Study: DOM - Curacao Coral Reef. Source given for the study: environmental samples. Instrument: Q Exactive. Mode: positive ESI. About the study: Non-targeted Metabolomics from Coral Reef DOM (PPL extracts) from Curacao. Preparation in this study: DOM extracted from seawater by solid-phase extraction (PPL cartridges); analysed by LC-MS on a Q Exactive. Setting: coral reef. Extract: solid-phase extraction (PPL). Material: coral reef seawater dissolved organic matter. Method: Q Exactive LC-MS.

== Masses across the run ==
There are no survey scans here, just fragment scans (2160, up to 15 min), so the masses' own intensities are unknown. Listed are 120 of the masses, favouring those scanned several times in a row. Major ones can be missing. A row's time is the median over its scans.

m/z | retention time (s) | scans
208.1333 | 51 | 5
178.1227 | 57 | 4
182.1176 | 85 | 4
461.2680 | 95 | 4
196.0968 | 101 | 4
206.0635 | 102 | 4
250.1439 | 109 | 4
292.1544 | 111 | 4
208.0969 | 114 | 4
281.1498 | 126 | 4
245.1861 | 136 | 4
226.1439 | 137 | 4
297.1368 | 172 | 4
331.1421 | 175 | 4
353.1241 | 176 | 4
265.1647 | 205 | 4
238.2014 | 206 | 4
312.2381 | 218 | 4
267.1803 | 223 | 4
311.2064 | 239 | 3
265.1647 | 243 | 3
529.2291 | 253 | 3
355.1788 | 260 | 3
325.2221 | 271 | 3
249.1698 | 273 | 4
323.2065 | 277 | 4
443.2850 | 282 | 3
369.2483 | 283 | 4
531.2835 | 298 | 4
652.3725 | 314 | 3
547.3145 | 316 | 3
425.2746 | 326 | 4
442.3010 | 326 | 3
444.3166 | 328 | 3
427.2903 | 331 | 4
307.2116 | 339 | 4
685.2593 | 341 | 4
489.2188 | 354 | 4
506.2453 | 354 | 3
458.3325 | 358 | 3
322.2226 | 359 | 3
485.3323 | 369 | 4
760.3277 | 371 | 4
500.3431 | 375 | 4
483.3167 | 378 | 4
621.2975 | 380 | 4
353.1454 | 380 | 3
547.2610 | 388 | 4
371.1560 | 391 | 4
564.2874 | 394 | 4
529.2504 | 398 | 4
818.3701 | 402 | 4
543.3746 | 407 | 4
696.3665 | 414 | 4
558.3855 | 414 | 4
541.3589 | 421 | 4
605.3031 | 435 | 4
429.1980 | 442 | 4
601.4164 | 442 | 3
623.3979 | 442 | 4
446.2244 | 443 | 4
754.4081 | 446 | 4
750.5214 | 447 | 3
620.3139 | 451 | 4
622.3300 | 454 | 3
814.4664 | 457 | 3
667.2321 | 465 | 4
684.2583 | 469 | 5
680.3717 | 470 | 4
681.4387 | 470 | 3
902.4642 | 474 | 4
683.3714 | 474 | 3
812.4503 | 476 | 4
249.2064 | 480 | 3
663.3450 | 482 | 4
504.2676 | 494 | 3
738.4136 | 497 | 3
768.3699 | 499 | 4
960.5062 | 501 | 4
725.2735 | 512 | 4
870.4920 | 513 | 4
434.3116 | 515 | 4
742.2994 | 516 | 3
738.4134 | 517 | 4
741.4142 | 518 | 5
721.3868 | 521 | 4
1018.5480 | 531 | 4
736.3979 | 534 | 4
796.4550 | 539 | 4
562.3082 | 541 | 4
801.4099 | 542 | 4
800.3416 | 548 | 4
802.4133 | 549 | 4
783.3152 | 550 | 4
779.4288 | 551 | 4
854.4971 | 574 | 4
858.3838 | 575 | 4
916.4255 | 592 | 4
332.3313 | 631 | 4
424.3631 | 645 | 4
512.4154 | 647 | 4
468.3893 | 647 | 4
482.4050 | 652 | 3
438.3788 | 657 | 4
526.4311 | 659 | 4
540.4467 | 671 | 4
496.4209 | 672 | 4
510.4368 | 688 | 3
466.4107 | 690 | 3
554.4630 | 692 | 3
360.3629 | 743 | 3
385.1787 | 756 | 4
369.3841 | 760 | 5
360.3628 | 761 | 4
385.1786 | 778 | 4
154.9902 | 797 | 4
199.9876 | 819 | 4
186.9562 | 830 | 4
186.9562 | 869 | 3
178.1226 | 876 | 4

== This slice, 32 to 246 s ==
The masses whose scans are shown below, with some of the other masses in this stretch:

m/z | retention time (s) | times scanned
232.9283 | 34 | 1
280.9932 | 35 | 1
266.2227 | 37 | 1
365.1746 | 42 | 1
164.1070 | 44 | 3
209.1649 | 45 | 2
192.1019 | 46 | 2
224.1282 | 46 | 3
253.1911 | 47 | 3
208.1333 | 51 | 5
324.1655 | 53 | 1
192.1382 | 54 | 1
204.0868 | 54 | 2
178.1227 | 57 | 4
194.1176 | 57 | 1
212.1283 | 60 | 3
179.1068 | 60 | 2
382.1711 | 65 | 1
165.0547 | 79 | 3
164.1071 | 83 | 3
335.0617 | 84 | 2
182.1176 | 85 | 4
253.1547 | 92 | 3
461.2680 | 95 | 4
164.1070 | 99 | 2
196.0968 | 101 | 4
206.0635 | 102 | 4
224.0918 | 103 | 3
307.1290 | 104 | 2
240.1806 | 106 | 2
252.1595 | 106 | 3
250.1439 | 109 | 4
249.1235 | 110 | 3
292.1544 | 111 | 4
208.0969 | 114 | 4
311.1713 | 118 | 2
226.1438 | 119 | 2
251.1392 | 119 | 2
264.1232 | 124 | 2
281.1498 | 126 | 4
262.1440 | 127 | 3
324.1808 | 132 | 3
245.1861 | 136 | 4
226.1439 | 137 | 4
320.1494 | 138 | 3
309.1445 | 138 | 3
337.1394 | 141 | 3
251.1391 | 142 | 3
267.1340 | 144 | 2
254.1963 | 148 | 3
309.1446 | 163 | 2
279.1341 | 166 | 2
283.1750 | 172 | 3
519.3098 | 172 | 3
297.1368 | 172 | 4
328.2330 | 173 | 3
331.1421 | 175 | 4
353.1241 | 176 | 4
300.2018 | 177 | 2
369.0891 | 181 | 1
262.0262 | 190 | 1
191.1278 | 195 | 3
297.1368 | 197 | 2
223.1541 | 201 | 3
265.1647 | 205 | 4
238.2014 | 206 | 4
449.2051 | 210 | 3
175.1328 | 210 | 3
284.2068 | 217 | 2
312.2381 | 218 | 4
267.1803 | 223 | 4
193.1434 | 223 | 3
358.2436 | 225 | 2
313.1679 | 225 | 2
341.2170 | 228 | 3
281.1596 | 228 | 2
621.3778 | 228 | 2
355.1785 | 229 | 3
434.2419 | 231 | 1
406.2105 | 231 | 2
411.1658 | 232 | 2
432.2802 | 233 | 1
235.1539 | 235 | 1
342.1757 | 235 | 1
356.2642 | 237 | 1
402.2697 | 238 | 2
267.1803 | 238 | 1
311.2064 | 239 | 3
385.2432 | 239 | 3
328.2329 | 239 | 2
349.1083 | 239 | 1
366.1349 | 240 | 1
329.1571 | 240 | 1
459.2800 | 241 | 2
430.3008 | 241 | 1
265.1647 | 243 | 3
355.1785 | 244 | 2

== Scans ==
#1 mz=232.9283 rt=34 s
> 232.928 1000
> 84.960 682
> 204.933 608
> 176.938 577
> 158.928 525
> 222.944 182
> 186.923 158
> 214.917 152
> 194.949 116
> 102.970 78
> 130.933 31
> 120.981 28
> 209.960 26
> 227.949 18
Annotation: Likely inorganic or metal-containing ion. (p = 0.80)

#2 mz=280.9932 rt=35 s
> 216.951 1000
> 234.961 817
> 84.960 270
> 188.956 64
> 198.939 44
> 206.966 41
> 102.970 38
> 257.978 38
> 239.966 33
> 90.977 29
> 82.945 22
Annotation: Likely inorganic or metal-containing ion. (p = 0.80)

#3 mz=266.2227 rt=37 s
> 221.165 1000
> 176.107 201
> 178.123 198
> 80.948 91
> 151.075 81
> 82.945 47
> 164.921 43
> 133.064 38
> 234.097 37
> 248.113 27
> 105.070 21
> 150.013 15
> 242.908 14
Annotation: Losses from the precursor: C2H7N to 221.165. [M+H]+ of C15H27N3O, probably 2,4,6-Tris(dimethylaminomethyl)phenol, CN(C)Cc1cc(CN(C)C)c(O)c(CN(C)C)c1. (p = 0.87).
Possible structures for C15H27N3O [M+H]+ (probability):
- 2,4,6-Tris(dimethylaminomethyl)phenol, CN(C)Cc1cc(CN(C)C)c(O)c(CN(C)C)c1, p=0.87
- CNCCc1cc(CN(C)C)cc(CN(C)C)c1O, p=0.03
- something else, p=0.10

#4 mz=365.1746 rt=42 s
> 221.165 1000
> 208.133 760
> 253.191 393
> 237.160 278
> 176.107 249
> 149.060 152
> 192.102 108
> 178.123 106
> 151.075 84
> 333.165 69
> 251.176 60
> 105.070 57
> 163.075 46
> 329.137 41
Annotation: Ranked ion formulas (unconfirmed): C15H29N2O6S+, score 0.51. Top candidate: [M+H]+ of C15H28N2O6S. If C15H29N2O6S+: assigned product ions: 253.191 C14H25N2O2+, 237.160 C13H21N2O2+, 221.165 C13H21N2O+, 208.133 C12H18NO2+, 176.107 C11H14NO+, 149.060 C9H9O2+.

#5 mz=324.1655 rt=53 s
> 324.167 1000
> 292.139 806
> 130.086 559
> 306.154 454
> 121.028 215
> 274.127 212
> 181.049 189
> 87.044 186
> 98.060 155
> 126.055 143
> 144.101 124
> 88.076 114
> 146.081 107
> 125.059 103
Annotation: Fragment formulas: 292.139 C12H22NO7+, 130.086 C6H12NO2+. The ion is C13H26NO8+. (p = 1.00)

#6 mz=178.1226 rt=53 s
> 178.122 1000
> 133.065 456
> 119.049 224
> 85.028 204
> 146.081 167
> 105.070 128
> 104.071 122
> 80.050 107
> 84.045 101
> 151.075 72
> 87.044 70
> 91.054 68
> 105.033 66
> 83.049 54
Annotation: The ion is C11H16NO+. (p = 0.99)

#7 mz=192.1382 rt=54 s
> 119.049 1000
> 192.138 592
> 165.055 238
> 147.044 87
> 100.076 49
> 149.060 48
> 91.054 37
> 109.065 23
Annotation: The ion is C12H18NO+. (p = 1.00) Likely class: Benzene and substituted derivatives.

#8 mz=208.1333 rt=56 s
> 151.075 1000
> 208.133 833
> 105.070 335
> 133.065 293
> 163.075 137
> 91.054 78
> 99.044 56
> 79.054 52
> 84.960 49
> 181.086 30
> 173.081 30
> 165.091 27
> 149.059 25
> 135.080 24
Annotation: Assigned product ions: 151.075 C9H11O2+, 133.065 C9H9O+, 105.070 C8H9+. The ion is C12H18NO2+. (p = 0.99)

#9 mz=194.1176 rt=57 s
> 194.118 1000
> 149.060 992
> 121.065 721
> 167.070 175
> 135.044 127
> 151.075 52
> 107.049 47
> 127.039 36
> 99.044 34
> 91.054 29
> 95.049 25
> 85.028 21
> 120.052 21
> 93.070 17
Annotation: The ion is C11H16NO2+. (p = 1.00)

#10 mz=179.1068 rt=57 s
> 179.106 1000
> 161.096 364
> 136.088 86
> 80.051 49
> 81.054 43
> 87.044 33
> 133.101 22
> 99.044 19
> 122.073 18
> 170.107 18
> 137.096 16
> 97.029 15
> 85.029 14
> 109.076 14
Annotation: Peaks explained: 161.096 C11H13O+, 133.101 C10H13+, 99.044 C5H7O2+, 87.044 C4H7O2+. Likely formula C11H14O2 ([M+H]+, ion C11H15O2+). (p = 0.88)

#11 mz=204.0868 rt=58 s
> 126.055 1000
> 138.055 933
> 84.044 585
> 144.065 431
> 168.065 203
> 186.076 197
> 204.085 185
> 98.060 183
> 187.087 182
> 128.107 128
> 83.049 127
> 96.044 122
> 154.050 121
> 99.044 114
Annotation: Assigned product ions: 138.055 C7H8NO2+, 126.055 C6H8NO2+, 84.044 C4H6NO+. The ion is C8H14NO5+. Possibly formed in the source. (p = 1.00)

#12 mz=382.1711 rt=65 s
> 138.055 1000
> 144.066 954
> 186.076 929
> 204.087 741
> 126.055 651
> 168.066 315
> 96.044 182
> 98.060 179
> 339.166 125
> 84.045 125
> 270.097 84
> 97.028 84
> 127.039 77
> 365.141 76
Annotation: Fragments: 204.087 C8H14NO5+, 186.076 C8H12NO4+, 144.066 C6H10NO3+, 138.055 C7H8NO2+. Likely formula C15H27NO10 ([M+H]+, ion C15H28NO10+). (p = 0.98)

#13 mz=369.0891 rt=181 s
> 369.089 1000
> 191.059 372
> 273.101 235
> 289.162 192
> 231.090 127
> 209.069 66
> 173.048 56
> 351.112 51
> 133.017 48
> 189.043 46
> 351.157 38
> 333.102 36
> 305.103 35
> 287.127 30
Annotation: Likely metal adduct ion. (p = 0.53)

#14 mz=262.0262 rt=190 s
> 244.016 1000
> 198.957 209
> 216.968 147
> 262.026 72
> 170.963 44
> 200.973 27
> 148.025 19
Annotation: Losses from the precursor: H2O to 244.016, C2H7N to 216.968.

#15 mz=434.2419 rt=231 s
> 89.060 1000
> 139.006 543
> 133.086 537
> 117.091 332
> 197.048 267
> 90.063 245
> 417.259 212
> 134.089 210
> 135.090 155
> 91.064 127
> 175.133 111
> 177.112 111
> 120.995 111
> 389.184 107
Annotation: Losses from the precursor: C2H7N to 389.184. Low-mass fragments fit 133.086 C6H13O3+, 117.091 C6H13O2+, 89.060 C4H9O2+. Possible markers: 133.086 (polyethylene glycol unit), 89.060 (polyethylene glycol unit). Ranked ion formulas (unconfirmed): C19H37N3O6P+, score 0.11.

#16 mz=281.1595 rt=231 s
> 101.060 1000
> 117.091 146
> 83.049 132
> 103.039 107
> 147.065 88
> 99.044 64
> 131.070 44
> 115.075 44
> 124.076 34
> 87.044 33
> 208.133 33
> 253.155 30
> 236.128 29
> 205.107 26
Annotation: Likely formula C12H24O7 ([M+H]+, ion C12H25O7+). (p = 0.87)

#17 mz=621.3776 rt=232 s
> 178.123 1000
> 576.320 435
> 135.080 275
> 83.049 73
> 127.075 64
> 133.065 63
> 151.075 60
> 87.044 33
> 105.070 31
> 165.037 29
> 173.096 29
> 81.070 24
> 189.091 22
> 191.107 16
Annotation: Losses from the precursor: C2H7N to 576.320. Low-mass fragments fit 135.080 C9H11O+, 127.075 C7H11O2+, 83.049 C5H7O+.

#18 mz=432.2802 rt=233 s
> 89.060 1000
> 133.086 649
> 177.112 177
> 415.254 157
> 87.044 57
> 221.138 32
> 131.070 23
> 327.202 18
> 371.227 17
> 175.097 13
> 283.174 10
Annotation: Losses from the precursor: NH3 to 415.254. [M+NH4]+ of C18H38O10, probably Nonaethylene glycol, OCCOCCOCCOCCOCCOCCOCCOCCOCCO. (p = 0.88).
Possible structures for C18H38O10 [M+NH4]+ (probability):
- Nonaethylene glycol, OCCOCCOCCOCCOCCOCCOCCOCCOCCO, p=0.88
- something else, p=0.12

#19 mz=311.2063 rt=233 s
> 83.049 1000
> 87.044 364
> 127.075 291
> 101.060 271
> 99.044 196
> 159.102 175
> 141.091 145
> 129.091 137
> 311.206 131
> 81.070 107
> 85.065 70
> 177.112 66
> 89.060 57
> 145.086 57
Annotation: Likely formula C14H30O7 ([M+H]+, ion C14H31O7+). This scan alone may not settle the call. (p = 0.88).
Possible structures for C14H30O7 [M+H]+ (probability):
- CCC(CO)(CO)COCCOCCOCCOCCO, p=0.13
- something else, p=0.87

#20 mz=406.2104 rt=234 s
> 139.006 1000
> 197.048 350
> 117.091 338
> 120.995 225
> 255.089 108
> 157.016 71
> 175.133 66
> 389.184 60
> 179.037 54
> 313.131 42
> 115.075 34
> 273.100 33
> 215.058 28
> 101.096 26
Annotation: Likely formula C15H32O9S ([M+NH4]+, ion C15H36NO9S+). (p = 0.96).
Possible structures for C15H32O9S [M+NH4]+ (probability):
- CC(CO)OCC(C)OCC(C)OCC(C)OCC(O)CS(=O)(=O)O (in silico), p=0.06
- CC(O)COC(C)COC(C)COC(C)COCC(O)CS(=O)(=O)O (in silico), p=0.04
- something else, p=0.90

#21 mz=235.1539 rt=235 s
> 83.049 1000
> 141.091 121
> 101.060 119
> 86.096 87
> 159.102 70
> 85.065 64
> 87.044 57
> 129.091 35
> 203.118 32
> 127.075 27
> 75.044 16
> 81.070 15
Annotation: Likely formula C11H22O5 ([M+H]+, ion C11H23O5+). (p = 0.75)

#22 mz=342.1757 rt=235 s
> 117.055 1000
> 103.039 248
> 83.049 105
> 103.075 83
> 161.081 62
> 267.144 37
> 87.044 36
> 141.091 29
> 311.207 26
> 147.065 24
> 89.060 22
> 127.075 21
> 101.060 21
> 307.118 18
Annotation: Peaks explained: 161.081 C7H13O4+, 117.055 C5H9O3+, 103.075 C5H11O2+, 103.039 C4H7O3+, 83.049 C5H7O+. [M+NH4]+ of C13H24O9; best candidate, uncertain: COC(=O)COCCOCCOCCOCCOCC(=O)O. (p = 0.58). Likely class: Carboxylic acids and derivatives.
Possible structures for C13H24O9 [M+NH4]+ (probability):
- COC(=O)COCCOCCOCCOCCOCC(=O)O, p=0.58
- something else, p=0.42

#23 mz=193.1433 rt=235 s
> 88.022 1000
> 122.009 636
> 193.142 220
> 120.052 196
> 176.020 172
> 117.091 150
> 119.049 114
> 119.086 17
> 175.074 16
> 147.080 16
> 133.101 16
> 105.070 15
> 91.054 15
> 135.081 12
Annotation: The ion is C9H21O4+. This scan alone may not settle the call. Some main peaks are unassigned, so the spectrum may be mixed.

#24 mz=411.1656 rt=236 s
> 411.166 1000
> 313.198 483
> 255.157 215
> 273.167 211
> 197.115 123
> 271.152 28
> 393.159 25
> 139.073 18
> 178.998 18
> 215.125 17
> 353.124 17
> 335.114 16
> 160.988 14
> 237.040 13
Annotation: Comes out with scan 20, and together they fit one molecule, C15H32O9S, as [M+NH4]+ there and [M+Na]+ here. The ion is then C15H32NaO9S+.

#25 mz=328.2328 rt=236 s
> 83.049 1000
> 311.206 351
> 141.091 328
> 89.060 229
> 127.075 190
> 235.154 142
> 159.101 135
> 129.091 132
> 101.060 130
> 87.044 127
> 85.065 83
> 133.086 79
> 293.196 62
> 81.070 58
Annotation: Elutes with scan 19, and together they fit one molecule, C14H30O7, as [M+H]+ there and [M+NH4]+ here. Losses from the precursor: NH3 to 311.206. Tentatively CC(O)COCC(CO)(COCC(C)O)COCC(C)O or a related isomer (C14H30O7, [M+NH4]+). (p = 0.51).
Possible structures for C14H30O7 [M+NH4]+ (probability):
- CC(O)COCC(CO)(COCC(C)O)COCC(C)O, p=0.27
- OCCCOCC(CO)(COCCCO)COCCCO, p=0.04
- something else, p=0.69

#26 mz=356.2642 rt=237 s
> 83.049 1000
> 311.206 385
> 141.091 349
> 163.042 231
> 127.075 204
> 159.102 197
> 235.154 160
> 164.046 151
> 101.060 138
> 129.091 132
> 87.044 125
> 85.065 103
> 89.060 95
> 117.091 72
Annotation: Losses from the precursor: C2H7N to 311.206. Likely formula C16H34O7 ([M+NH4]+, ion C16H38NO7+). (p = 0.79)

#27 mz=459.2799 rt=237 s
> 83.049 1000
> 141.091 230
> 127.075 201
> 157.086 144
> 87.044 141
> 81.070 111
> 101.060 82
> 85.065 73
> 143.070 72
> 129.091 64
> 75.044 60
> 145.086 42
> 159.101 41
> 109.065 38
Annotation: Assigned product ions: 157.086 C8H13O3+, 141.091 C8H13O2+, 127.075 C7H11O2+, 87.044 C4H7O2+, 83.049 C5H7O+, 81.070 C6H9+. Best ion formula, uncertain: C20H43O11+. (p = 0.82) Likely class: Glycerolipids.

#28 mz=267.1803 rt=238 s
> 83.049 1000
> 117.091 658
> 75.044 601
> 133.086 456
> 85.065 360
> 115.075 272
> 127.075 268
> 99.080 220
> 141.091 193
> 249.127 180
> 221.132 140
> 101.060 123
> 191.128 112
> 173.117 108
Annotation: Likely formula C12H26O6 ([M+H]+, ion C12H27O6+). (p = 0.98)

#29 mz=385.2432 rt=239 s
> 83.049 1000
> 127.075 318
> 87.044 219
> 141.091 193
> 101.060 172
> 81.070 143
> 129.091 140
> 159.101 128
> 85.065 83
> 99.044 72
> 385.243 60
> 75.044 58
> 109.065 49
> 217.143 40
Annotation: Likely formula C17H36O9 ([M+H]+, ion C17H37O9+). (p = 0.84)

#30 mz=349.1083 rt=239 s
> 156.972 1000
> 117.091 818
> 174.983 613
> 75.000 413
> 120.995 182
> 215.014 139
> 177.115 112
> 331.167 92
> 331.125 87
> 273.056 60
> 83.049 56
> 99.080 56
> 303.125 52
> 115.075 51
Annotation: Probably not a sample metabolite as such: calcium adduct ion, CaC14H26O5Cl+. (p = 0.51)

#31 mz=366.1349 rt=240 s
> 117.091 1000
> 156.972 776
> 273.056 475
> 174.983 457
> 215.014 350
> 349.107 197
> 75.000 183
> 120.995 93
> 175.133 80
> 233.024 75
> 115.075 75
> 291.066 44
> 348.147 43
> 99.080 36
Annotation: Probably not a sample metabolite as such: calcium adduct ion, CaC14H29NO5Cl+. (p = 0.52)

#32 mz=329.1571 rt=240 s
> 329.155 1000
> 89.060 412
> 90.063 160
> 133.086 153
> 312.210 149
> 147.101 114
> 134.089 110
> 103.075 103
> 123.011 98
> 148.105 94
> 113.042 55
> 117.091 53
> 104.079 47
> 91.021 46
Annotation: Low-mass fragments fit 147.101 C7H15O3+, 133.086 C6H13O3+, 117.091 C6H13O2+, 103.075 C5H11O2+, 89.060 C4H9O2+. Possible markers: 133.086 (polyethylene glycol unit), 89.060 (polyethylene glycol unit).

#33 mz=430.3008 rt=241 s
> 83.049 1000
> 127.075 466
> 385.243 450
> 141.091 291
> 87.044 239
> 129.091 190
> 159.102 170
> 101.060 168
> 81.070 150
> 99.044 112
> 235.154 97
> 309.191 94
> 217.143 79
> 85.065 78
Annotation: Losses from the precursor: C2H7N to 385.243. Best ion formula, uncertain: C19H44NO9+. (p = 0.65)

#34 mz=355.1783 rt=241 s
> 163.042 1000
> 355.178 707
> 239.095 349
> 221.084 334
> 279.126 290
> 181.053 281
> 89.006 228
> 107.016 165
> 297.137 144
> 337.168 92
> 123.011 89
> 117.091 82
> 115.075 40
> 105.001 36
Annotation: Ranked ion formulas (unconfirmed): C17H28N2O4P+, score 0.59; C15H31O7S+, score 0.40. Top candidate: [M+H]+ of C17H27N2O4P. If C17H28N2O4P+: peaks explained: 337.168 C17H26N2O3P+, 297.137 C14H22N2O3P+.

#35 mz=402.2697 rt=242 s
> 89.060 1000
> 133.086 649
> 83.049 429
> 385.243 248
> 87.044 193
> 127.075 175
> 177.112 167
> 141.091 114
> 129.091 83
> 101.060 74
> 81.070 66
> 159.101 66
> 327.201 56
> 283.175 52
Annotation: Elutes with scan 29, and together they fit one molecule, C17H36O9, as [M+H]+ there and [M+NH4]+ here. So this ion is probably C17H40NO9+.
Possible structures for C17H36O9 [M+NH4]+ (probability):
- COCCOCCOCCOCCOCCOCCOCCOCCO, p=0.10
- CC(O)COCCOCCOCCOCCOCCOCCOCCO, p=0.04
- OCCCOCCOCCOCCOCCOCCOCCOCCO (in silico), p=0.03
- something else, p=0.83

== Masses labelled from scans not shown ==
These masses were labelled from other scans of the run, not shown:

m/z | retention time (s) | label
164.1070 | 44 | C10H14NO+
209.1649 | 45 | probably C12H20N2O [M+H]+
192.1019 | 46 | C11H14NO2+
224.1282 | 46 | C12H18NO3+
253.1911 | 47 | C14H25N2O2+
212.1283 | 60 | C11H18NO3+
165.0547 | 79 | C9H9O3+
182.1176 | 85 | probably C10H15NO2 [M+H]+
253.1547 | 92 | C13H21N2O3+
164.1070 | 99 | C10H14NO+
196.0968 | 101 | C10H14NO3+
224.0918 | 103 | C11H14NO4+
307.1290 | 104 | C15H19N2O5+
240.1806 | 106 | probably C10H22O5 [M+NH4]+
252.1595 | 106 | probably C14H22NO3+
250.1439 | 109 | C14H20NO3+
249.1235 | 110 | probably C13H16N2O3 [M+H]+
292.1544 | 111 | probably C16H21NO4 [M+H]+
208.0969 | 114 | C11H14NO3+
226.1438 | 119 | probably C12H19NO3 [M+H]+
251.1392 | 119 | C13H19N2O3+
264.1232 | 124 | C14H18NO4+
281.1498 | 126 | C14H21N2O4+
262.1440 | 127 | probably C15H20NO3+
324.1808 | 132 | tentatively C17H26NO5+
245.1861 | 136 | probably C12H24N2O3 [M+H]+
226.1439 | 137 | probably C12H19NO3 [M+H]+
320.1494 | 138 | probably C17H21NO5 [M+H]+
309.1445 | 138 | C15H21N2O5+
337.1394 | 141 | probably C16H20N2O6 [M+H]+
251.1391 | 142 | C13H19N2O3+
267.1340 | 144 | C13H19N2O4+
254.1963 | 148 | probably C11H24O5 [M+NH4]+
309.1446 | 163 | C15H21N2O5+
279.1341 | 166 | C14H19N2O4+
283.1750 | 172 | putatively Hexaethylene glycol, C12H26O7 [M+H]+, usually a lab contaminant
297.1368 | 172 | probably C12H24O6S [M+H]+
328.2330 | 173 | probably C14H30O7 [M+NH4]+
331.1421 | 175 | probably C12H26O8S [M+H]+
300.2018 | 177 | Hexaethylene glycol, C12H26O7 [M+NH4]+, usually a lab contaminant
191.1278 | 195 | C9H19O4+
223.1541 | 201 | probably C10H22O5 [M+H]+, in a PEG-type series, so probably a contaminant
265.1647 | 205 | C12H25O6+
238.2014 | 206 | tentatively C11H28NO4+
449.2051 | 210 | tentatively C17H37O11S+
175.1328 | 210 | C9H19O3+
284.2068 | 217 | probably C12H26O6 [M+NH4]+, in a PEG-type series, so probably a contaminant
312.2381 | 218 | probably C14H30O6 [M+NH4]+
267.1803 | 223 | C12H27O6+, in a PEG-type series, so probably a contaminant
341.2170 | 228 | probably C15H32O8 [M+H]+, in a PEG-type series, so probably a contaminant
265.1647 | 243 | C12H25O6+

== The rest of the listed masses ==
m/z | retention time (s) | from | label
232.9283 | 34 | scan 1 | probably an inorganic or metal-containing ion
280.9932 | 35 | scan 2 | probably an inorganic or metal-containing ion
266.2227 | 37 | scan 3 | likely 2,4,6-Tris(dimethylaminomethyl)phenol, C15H27N3O [M+H]+
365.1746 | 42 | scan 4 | unlabelled
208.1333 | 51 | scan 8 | C12H18NO2+
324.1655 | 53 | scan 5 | C13H26NO8+
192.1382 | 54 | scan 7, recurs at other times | C12H18NO+ (perhaps background, or a peak's tail)
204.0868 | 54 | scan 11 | C8H14NO5+
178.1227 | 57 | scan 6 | C11H16NO+
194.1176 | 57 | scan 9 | C11H16NO2+
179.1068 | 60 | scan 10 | probably C11H14O2 [M+H]+
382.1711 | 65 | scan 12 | probably C15H27NO10 [M+H]+
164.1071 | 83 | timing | probably [M+H-H2O]+ of the molecule that gives 182.1176 (C10H15NO2)
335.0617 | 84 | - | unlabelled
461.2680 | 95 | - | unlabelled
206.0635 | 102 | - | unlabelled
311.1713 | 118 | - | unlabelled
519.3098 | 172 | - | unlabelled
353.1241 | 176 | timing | probably [M+Na]+ of the molecule that gives 331.1421 (C12H26O8S)
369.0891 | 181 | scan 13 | probably a metal adduct ion
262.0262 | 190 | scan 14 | unlabelled
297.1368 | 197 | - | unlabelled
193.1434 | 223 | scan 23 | probably C9H21O4+ (the spectrum may be mixed)
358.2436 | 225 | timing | probably [M+NH4]+ of the molecule that gives 341.2170 (C15H32O8), in a PEG-type series, so probably a contaminant
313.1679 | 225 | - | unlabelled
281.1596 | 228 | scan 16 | probably C12H24O7 [M+H]+
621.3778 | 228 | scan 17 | unlabelled
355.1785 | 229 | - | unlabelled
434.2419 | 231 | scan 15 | unlabelled
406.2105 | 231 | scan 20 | probably C15H32O9S [M+NH4]+
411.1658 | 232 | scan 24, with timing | probably [M+Na]+ of the molecule that gives 406.2105 (C15H32O9S)
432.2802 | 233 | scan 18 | likely Nonaethylene glycol, C18H38O10 [M+NH4]+, usually a lab contaminant
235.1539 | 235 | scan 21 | probably C11H22O5 [M+H]+
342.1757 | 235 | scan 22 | tentatively COC(=O)COCCOCCOCCOCCOCC(=O)O, C13H24O9 [M+NH4]+, usually a lab contaminant
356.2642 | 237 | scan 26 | probably C16H34O7 [M+NH4]+
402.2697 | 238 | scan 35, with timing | probably [M+NH4]+ of the molecule that gives 385.2432 (C17H36O9), in a PEG-type series, so probably a contaminant
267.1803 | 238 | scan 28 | probably C12H26O6 [M+H]+, in a PEG-type series, so probably a contaminant
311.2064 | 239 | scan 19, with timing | probably [M+H]+ of the molecule that gives 328.2329 (tentatively CC(O)COCC(CO)(COCC(C)O)COCC(C)O or an isomer), usually a lab contaminant
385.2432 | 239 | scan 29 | probably C17H36O9 [M+H]+, in a PEG-type series, so probably a contaminant
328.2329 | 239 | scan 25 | tentatively CC(O)COCC(CO)(COCC(C)O)COCC(C)O or an isomer, C14H30O7 [M+NH4]+, usually a lab contaminant
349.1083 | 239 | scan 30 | probably a calcium adduct ion
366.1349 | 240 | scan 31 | probably a calcium adduct ion
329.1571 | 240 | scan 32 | unlabelled
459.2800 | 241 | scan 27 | tentatively C20H43O11+
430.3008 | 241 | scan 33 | tentatively C19H44NO9+, in a PEG-type series, so probably a contaminant
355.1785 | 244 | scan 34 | unlabelled

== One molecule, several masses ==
- At 85 s, 2 masses probably come from one molecule, C10H15NO2: 182.1176 [M+H]+ and 164.1071 [M+H-H2O]+.
- At 175 s, 2 masses probably come from one molecule, C12H26O8S: 331.1421 [M+H]+ and 353.1241 [M+Na]+.
- At 228 s, 2 masses probably come from one molecule, C15H32O8, in a PEG-type series, so probably a contaminant: 341.2170 [M+H]+ and 358.2436 [M+NH4]+.
- At 231 s, 2 masses probably come from one molecule, C15H32O9S: 406.2105 [M+NH4]+ and 411.1658 [M+Na]+.
- At 239 s, 2 masses probably come from one molecule, C17H36O9, in a PEG-type series, so probably a contaminant: 385.2432 [M+H]+ and 402.2697 [M+NH4]+.
- At 239 s, 2 masses probably come from one molecule, tentatively CC(O)COCC(CO)(COCC(C)O)COCC(C)O or an isomer (C14H30O7), usually a lab contaminant: 328.2329 [M+NH4]+ and 311.2064 [M+H]+.